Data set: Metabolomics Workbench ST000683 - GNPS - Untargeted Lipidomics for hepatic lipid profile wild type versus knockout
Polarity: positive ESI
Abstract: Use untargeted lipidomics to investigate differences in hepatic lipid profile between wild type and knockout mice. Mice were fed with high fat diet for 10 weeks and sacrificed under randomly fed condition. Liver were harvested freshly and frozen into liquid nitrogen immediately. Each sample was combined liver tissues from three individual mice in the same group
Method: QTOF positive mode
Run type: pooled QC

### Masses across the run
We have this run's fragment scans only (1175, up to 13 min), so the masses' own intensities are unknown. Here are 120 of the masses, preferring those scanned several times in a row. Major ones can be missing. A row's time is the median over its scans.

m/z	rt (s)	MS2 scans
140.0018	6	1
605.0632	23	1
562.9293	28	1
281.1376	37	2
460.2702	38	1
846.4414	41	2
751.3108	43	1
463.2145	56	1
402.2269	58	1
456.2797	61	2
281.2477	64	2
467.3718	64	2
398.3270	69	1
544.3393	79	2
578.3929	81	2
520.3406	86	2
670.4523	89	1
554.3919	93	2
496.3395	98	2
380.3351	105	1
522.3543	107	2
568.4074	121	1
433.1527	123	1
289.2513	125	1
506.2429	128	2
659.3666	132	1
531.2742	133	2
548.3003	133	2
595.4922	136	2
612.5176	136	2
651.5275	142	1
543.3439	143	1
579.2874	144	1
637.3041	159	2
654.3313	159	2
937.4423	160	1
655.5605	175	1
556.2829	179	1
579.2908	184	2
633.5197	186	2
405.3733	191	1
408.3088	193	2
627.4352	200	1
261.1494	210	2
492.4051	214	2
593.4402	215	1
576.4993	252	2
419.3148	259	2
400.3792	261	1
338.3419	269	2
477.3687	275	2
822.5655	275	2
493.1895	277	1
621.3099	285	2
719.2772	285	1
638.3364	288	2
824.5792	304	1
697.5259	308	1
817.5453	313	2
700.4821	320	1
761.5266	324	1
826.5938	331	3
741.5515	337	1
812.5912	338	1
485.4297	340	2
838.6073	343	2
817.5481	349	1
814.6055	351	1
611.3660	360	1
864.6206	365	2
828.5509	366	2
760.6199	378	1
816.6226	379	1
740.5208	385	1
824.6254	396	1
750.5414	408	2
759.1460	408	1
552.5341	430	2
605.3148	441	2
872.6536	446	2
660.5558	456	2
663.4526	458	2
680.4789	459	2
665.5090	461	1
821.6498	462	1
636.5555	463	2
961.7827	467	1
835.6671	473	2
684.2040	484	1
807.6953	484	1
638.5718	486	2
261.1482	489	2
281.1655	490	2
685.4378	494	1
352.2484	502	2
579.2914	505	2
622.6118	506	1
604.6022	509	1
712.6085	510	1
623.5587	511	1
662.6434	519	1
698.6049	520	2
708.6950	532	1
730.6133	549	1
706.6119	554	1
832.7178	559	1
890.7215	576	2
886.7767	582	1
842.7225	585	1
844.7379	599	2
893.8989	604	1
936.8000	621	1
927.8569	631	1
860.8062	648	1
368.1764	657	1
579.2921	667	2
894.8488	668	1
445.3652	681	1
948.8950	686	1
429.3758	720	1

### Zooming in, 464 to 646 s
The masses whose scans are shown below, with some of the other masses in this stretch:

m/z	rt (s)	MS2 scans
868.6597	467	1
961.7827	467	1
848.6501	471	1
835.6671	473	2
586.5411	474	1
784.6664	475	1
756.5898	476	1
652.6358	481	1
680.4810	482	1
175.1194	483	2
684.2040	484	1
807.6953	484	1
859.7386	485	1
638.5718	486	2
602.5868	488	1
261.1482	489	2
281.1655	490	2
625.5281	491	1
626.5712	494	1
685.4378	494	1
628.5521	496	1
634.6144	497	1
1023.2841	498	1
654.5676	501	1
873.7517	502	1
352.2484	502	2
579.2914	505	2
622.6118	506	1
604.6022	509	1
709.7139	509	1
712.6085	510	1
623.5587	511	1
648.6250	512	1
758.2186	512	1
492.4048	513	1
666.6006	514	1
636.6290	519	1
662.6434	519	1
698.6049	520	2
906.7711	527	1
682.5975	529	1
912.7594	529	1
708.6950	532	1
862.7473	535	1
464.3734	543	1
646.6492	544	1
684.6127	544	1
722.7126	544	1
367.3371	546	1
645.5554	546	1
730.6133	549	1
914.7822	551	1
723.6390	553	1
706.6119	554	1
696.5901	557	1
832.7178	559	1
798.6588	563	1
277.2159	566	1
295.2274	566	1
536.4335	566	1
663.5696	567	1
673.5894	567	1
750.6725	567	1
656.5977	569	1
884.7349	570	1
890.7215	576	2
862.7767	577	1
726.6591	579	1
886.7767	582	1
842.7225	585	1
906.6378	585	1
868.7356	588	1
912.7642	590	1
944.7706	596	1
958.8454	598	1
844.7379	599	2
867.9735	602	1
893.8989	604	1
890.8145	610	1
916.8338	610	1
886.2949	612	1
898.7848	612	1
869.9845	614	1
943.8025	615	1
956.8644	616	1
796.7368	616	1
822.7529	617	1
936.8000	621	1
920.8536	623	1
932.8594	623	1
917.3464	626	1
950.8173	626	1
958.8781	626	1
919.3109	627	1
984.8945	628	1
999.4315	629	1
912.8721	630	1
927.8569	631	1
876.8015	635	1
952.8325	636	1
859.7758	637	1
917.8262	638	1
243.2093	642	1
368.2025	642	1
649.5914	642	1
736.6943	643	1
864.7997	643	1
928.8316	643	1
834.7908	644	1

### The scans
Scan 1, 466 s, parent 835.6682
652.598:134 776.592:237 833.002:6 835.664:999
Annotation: Likely the lipid SM 42:2;O2 (C47H93N2O6P, [M+Na]+). (p = 0.78).
Assigned peaks:
835.664 = C47H93N2NaO6P+ (precursor)
776.592 = C44H84NNaO6P+ (C3H9N lost)

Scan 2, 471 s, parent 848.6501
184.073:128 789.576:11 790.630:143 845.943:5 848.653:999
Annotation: Ion formula probably C50H91NO7P+.

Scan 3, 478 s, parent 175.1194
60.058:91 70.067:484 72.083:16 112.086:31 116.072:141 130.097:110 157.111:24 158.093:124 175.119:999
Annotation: Ion formula probably C6H15N4O2+. A better scan would help confirm this.

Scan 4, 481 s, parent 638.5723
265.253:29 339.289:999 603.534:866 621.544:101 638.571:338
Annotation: The fragments point to diacylglycerol: DG 18:1_18:1, C39H72O5, [M+NH4]+.
Assigned peaks:
638.571 = C39H76NO5+ (precursor)
621.544 = C39H73O5+ (NH3 lost)
603.534 = C39H71O4+ (H2O + NH3 lost)
339.289 = C21H39O3+

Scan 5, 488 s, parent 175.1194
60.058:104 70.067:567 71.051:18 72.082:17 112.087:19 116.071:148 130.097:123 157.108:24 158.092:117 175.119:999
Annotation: Arginine, C6H14N4O2, [M+H]+, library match (level 2). SMILES N=C(N)NCCCC(N)C(=O)O.
Assigned peaks:
175.119 = C6H15N4O2+ (precursor)
158.092 = C6H12N3O2+ (NH3 lost)
157.108 = C6H13N4O+ (H2O lost)
130.097 = C5H12N3O+ (CH3NO lost)
116.071 = C5H10NO2+ (CH5N3 lost)
112.087 = C5H10N3+ (CH5NO2 lost)

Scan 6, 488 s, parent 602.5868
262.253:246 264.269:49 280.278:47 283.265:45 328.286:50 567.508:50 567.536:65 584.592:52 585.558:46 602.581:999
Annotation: Mass differences fit NH3 to 585.558. Ranked ion formulas (unconfirmed): C40H76NO2+, score 0.70. Assuming C40H76NO2+: assigned ions: 585.558 C40H73O2+, 264.269 C18H34N+, 262.253 C18H32N+. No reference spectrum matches.

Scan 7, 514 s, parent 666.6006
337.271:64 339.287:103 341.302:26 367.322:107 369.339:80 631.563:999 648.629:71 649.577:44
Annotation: Ion C41H80NO5+, likely [M+NH4]+ of C41H76O5; structure open. (p = 0.80). Likely class: Glycerolipids. A better scan would help confirm this.
Assigned peaks:
649.577 = C41H77O5+ (NH3 lost)
631.563 = C41H75O4+ (H2O + NH3 lost)
367.322 = C23H43O3+

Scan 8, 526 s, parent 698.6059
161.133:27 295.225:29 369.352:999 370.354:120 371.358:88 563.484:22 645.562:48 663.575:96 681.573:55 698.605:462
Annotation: Ion C45H80NO4+, likely [M+NH4]+ of C45H76O4; structure open. (p = 0.93).
Assigned peaks:
698.605 = C45H80NO4+ (precursor)
663.575 = C45H75O3+ (H2O + NH3 lost)
645.562 = C45H73O2+ (2 H2O + NH3 lost)
369.352 = C27H45+

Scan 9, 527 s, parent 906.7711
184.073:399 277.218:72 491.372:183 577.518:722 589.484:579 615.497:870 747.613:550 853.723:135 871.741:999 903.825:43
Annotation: Formula: undetermined. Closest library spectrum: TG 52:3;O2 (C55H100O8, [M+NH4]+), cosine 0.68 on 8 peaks; too weak to name it. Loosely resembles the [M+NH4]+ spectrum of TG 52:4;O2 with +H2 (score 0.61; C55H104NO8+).

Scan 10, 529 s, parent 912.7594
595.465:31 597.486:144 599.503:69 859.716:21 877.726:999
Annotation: Ion formula probably C57H102NO7+.
Assigned peaks:
877.726 = C57H97O6+ (H2O + NH3 lost)
599.503 = C39H67O4+
597.486 = C39H65O4+

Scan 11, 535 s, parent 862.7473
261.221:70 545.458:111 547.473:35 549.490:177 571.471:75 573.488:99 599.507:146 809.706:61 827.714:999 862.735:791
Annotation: Ion C53H100NO7+, likely [M+NH4]+ of C53H96O7; structure open. (p = 0.94).
Assigned peaks:
827.714 = C53H95O6+ (H2O + NH3 lost)
809.706 = C53H93O5+ (2 H2O + NH3 lost)
573.488 = C37H65O4+
549.490 = C35H65O4+
545.458 = C35H61O4+
261.221 = C18H29O+

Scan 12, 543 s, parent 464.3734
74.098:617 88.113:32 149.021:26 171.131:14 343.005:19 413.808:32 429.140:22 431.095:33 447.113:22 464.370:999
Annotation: Ion formula probably C28H50NO4+. A better scan would help confirm this.

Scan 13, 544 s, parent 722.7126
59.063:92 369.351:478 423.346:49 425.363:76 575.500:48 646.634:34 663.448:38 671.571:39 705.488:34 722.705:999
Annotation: Ranked ion formulas (unconfirmed): C50H92NO+, score 0.33. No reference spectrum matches.

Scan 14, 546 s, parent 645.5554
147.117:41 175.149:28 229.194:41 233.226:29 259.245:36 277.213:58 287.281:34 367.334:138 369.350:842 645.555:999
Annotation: A weak lead: CE 18:4, C45H72O2, [M+H]+. (p = 0.59).
Assigned peaks:
645.555 = C45H73O2+ (precursor)
369.350 = C27H45+
367.334 = C27H43+
229.194 = C17H25+
147.117 = C11H15+

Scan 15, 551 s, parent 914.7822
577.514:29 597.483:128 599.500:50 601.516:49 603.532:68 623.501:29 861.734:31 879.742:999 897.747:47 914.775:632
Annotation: Ion C57H104NO7+, likely [M+NH4]+ of C57H100O7; structure open. (p = 0.98). Likely class: Glycerolipids.
Assigned peaks:
914.775 = C57H104NO7+ (precursor)
879.742 = C57H99O6+ (H2O + NH3 lost)
603.532 = C39H71O4+
601.516 = C39H69O4+
599.500 = C39H67O4+

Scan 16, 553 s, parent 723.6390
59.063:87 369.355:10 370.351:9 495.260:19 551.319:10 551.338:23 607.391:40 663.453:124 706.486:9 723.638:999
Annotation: Composition C47H83N2O3+; not identified further. This ion alone may not settle the call.

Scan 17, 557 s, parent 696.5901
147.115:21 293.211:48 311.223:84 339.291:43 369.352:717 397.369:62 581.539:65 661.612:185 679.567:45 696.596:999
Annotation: Ion C45H78NO4+, likely [M+NH4]+ of C45H74O4; structure open. (p = 0.81). Likely class: Steroids and steroid derivatives.
Assigned peaks:
696.596 = C45H78NO4+ (precursor)
679.567 = C45H75O4+ (NH3 lost)
397.369 = C25H49O3+
369.352 = C27H45+
339.291 = C21H39O3+
293.211 = C18H29O3+

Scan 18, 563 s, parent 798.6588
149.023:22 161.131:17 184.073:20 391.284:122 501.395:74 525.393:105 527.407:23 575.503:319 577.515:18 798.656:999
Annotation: Ion formula probably C50H88NO6+.
Assigned peaks:
798.656 = C50H88NO6+ (precursor)
577.515 = C37H69O4+
575.503 = C37H67O4+
527.407 = C34H55O4+
525.393 = C34H53O4+
501.395 = C32H53O4+
391.284 = C24H39O4+
149.023 = C8H5O3+

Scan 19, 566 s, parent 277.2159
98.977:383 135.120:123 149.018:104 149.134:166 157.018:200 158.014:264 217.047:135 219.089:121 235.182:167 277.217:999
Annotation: Ion formula probably C18H29O2+. Some main peaks are unassigned, so the spectrum may be mixed.

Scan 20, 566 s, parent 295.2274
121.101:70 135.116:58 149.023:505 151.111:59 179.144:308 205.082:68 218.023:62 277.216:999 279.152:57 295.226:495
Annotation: Composition C18H31O3+; not identified further. A better scan would help confirm this. (p = 0.97).
Assigned peaks:
295.226 = C18H31O3+ (precursor)
277.216 = C18H29O2+ (H2O lost)
151.111 = C10H15O+ (C8H16O2 lost)
135.116 = C10H15+ (C8H16O3 lost)
121.101 = C9H13+ (C9H18O3 lost)

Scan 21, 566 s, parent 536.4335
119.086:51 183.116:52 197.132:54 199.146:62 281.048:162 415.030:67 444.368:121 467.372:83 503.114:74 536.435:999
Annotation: Small ions: 119.086 C9H11+. Formula: undetermined. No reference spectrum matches.

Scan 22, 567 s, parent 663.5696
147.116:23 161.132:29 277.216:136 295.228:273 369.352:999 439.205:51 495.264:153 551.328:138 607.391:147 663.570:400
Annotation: Ion C45H75O3+, likely [M+H]+ of C45H74O3; structure open. (p = 0.97). Likely class: Steroids and steroid derivatives.
Possible structures for C45H74O3 [M+H]+ (probability):
CCCCCc1oc(CCCCCCC(=O)OC2CCC3(C)C(=CCC4C3CCC3(C)C(C(C)CCCC(C)C)CCC43)C2)c(C)c1C: 0.14
none of these: 0.86
Assigned peaks:
663.570 = C45H75O3+ (precursor)
369.352 = C27H45+
295.228 = C18H31O3+
277.216 = C18H29O2+

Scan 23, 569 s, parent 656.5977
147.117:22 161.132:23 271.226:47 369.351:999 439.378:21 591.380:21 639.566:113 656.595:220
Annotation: Ion C43H78NO3+, likely [M+NH4]+ of C43H74O3; structure open. (p = 0.76). Likely class: Steroids and steroid derivatives.
Assigned peaks:
656.595 = C43H78NO3+ (precursor)
369.351 = C27H45+
271.226 = C16H31O3+

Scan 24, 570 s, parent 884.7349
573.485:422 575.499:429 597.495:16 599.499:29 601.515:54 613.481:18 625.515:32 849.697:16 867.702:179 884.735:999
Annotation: Composition C55H98NO7+; not identified further. (p = 0.99). Likely class: Glycerolipids.
Assigned peaks:
884.735 = C55H98NO7+ (precursor)
867.702 = C55H95O7+ (NH3 lost)
625.515 = C41H69O4+
613.481 = C39H65O5+
601.515 = C39H69O4+
573.485 = C37H65O4+

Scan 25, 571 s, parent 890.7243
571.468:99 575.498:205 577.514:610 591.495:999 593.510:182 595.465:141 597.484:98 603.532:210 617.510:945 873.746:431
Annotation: Ion formula probably C57H96NO6+.
Assigned peaks:
617.510 = C39H69O5+
603.532 = C39H71O4+
597.484 = C39H65O4+
593.510 = C37H69O5+
591.495 = C37H67O5+
571.468 = C37H63O4+

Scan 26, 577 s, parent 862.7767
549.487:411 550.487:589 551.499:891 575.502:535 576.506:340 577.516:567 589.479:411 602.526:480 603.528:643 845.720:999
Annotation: Ion formula probably C54H102NO6+. The selected precursor is its M+2 isotope peak.

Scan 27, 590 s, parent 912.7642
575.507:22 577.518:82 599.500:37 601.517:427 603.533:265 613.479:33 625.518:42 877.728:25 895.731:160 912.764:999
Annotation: Ion formula probably C57H102NO7+.
Assigned peaks:
912.764 = C57H102NO7+ (precursor)
877.728 = C57H97O6+ (H2O + NH3 lost)
625.518 = C41H69O4+
613.479 = C39H65O5+
603.533 = C39H71O4+
601.517 = C39H69O4+
599.500 = C39H67O4+
577.518 = C37H69O4+

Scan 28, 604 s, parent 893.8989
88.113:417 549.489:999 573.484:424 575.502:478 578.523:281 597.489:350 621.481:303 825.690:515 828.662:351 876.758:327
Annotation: Small ions: 88.113 C5H14N+. Formula: undetermined. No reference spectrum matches.

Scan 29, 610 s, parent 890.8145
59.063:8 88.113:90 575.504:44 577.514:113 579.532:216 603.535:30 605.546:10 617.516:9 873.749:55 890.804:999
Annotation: Composition C56H108NO6+; not identified further. (p = 0.98). Likely class: Glycerolipids.
Assigned peaks:
605.546 = C39H73O4+
603.535 = C39H71O4+
579.532 = C37H71O4+
575.504 = C37H67O4+

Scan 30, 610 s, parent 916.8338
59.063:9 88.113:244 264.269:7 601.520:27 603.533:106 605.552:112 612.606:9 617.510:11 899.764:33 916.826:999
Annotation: Composition C58H110NO6+; not identified further.

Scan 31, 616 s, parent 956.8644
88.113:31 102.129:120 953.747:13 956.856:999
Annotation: Ion formula probably C59H115NNaO6+. This ion alone may not settle the call. (p = 0.56).
Assigned peaks:
956.856 = C59H115NNaO6+ (precursor)
102.129 = C6H16N+

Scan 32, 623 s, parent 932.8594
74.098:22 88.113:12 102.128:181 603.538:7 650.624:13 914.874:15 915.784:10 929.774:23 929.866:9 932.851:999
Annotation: Small ions: 102.128 C6H16N+, 88.113 C5H14N+. Formula: undetermined. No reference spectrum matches.

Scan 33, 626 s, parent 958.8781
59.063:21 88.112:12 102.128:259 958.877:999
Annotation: Ion formula probably C61H116NO6+. (p = 0.59)

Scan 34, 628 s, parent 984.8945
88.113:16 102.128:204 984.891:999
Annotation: Ion formula probably C63H118NO6+. (p = 0.85) Likely class: Glycerolipids. A better scan would help confirm this.

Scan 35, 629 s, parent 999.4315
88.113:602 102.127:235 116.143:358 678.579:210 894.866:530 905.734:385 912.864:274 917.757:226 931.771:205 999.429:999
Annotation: Small ions: 116.143 C7H18N+, 102.127 C6H16N+. Formula: undetermined. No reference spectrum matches.

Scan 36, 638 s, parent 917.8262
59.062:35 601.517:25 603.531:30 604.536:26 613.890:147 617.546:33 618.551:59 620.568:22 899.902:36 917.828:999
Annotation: Composition C57H109N2O6+; not identified further. This ion alone may not settle the call.

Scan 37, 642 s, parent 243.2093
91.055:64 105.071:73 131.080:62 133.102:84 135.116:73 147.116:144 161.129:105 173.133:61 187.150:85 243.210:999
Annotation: Composition C18H27+; not identified further. A better scan would help confirm this.

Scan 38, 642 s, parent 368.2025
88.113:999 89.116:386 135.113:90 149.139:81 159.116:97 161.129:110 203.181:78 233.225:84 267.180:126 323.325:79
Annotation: Small ions: 149.139 C5H17N4O+, 88.113 C5H14N+. Formula: undetermined. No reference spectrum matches.

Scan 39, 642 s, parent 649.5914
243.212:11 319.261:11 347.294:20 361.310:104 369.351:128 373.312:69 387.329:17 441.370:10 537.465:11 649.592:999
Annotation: A weak lead: CE 18:2, C45H76O2, [M+H]+. (p = 0.56).
Assigned peaks:
649.592 = C45H77O2+ (precursor)
537.465 = C37H61O2+ (C8H16 lost)
441.370 = C30H49O2+
373.312 = C25H41O2+
369.351 = C27H45+
361.310 = C24H41O2+
347.294 = C23H39O2+
319.261 = C21H35O2+

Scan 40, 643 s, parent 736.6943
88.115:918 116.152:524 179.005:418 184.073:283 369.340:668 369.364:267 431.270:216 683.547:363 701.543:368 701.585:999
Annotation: Formula: undetermined. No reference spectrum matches.

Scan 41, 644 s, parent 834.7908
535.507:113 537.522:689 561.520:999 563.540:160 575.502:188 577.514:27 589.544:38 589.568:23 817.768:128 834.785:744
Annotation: Composition C53H104NO5+; not identified further.

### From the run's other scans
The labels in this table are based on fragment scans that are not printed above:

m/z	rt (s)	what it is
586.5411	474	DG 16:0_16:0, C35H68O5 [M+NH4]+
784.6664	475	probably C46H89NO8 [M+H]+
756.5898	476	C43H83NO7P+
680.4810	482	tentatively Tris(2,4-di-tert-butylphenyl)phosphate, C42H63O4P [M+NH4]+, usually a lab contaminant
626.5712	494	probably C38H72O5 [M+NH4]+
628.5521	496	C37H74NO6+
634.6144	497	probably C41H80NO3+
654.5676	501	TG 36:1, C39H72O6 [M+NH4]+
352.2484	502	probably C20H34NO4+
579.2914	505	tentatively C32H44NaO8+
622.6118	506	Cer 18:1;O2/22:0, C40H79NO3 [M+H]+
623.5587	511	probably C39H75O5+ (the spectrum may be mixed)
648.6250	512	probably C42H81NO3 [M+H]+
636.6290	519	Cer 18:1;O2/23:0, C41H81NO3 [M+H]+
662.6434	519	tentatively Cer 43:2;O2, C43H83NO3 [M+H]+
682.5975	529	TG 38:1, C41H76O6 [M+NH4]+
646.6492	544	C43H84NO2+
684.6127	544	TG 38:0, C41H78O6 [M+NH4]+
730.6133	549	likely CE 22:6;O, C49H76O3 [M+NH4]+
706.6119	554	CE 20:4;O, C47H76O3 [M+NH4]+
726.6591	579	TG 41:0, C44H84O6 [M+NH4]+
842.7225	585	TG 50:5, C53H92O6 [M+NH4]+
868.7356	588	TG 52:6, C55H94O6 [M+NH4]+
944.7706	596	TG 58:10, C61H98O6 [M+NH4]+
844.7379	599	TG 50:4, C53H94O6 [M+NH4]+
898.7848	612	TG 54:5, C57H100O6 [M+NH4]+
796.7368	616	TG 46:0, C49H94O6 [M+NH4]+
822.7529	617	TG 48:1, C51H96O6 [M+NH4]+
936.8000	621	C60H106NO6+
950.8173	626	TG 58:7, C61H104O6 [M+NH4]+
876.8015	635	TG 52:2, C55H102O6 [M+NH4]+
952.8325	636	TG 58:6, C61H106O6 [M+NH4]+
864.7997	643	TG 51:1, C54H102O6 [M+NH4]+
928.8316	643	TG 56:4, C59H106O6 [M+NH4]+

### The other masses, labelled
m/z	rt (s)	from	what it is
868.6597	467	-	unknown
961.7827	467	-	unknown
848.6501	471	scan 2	tentatively C50H91NO7P+
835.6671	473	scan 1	likely SM 42:2;O2, C47H93N2O6P [M+Na]+
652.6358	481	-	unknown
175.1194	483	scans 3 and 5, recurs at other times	putatively Arginine, C6H14N4O2 [M+H]+ (perhaps background, or a peak's tail)
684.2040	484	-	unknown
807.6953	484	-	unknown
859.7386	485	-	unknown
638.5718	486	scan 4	DG 18:1_18:1, C39H72O5 [M+NH4]+
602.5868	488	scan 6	unknown
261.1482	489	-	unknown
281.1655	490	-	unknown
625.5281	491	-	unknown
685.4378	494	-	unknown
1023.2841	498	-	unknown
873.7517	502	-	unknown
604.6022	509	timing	probably [M+H-H2O]+ of the molecule that gives 622.6118 (Cer 18:1;O2/22:0)
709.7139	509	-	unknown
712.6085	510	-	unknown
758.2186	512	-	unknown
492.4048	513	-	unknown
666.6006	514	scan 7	probably C41H76O5 [M+NH4]+
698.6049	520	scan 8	probably C45H76O4 [M+NH4]+
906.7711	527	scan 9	unknown
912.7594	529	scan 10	tentatively C57H102NO7+
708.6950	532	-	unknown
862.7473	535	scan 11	probably C53H96O7 [M+NH4]+
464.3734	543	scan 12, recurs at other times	tentatively C28H50NO4+ (perhaps background, or a peak's tail)
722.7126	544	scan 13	unknown
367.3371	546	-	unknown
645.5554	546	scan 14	tentatively CE 18:4, C45H72O2 [M+H]+
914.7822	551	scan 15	probably C57H100O7 [M+NH4]+
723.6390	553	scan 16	probably C47H83N2O3+
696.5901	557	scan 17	probably C45H74O4 [M+NH4]+
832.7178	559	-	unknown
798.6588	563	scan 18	tentatively C50H88NO6+
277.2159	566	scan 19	tentatively C18H29O2+ (the spectrum may be mixed)
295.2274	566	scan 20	probably C18H31O3+
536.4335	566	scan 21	unknown
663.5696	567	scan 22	probably C45H74O3 [M+H]+
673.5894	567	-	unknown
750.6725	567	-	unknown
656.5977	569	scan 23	probably C43H74O3 [M+NH4]+
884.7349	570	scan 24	C55H98NO7+
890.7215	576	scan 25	tentatively C57H96NO6+
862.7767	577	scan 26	perhaps an isotope peak of C54H102NO6+
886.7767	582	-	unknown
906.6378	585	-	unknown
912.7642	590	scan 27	tentatively C57H102NO7+
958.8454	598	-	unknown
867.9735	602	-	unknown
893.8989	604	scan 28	unknown
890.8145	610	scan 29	C56H108NO6+
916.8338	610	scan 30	probably C58H110NO6+
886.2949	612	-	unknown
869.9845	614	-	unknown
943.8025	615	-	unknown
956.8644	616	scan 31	tentatively C59H115NNaO6+
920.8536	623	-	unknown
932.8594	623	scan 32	unknown
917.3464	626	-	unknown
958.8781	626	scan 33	tentatively C61H116NO6+
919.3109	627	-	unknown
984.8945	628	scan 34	tentatively C63H118NO6+
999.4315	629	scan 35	unknown
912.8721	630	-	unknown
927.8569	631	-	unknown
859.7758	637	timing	probably [M+H]+ of the molecule that gives 876.8015 (TG 52:2)
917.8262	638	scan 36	probably C57H109N2O6+
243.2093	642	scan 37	probably C18H27+
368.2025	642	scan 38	unknown
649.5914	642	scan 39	tentatively CE 18:2, C45H76O2 [M+H]+
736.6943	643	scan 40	unknown
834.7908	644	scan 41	probably C53H104NO5+

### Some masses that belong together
- At 506 s, 2 masses probably come from one molecule, Cer 18:1;O2/22:0 (C40H79NO3): 622.6118 [M+H]+ and 604.6022 [M+H-H2O]+.
- At 635 s, 2 masses probably come from one molecule, TG 52:2 (C55H102O6): 876.8015 [M+NH4]+ and 859.7758 [M+H]+.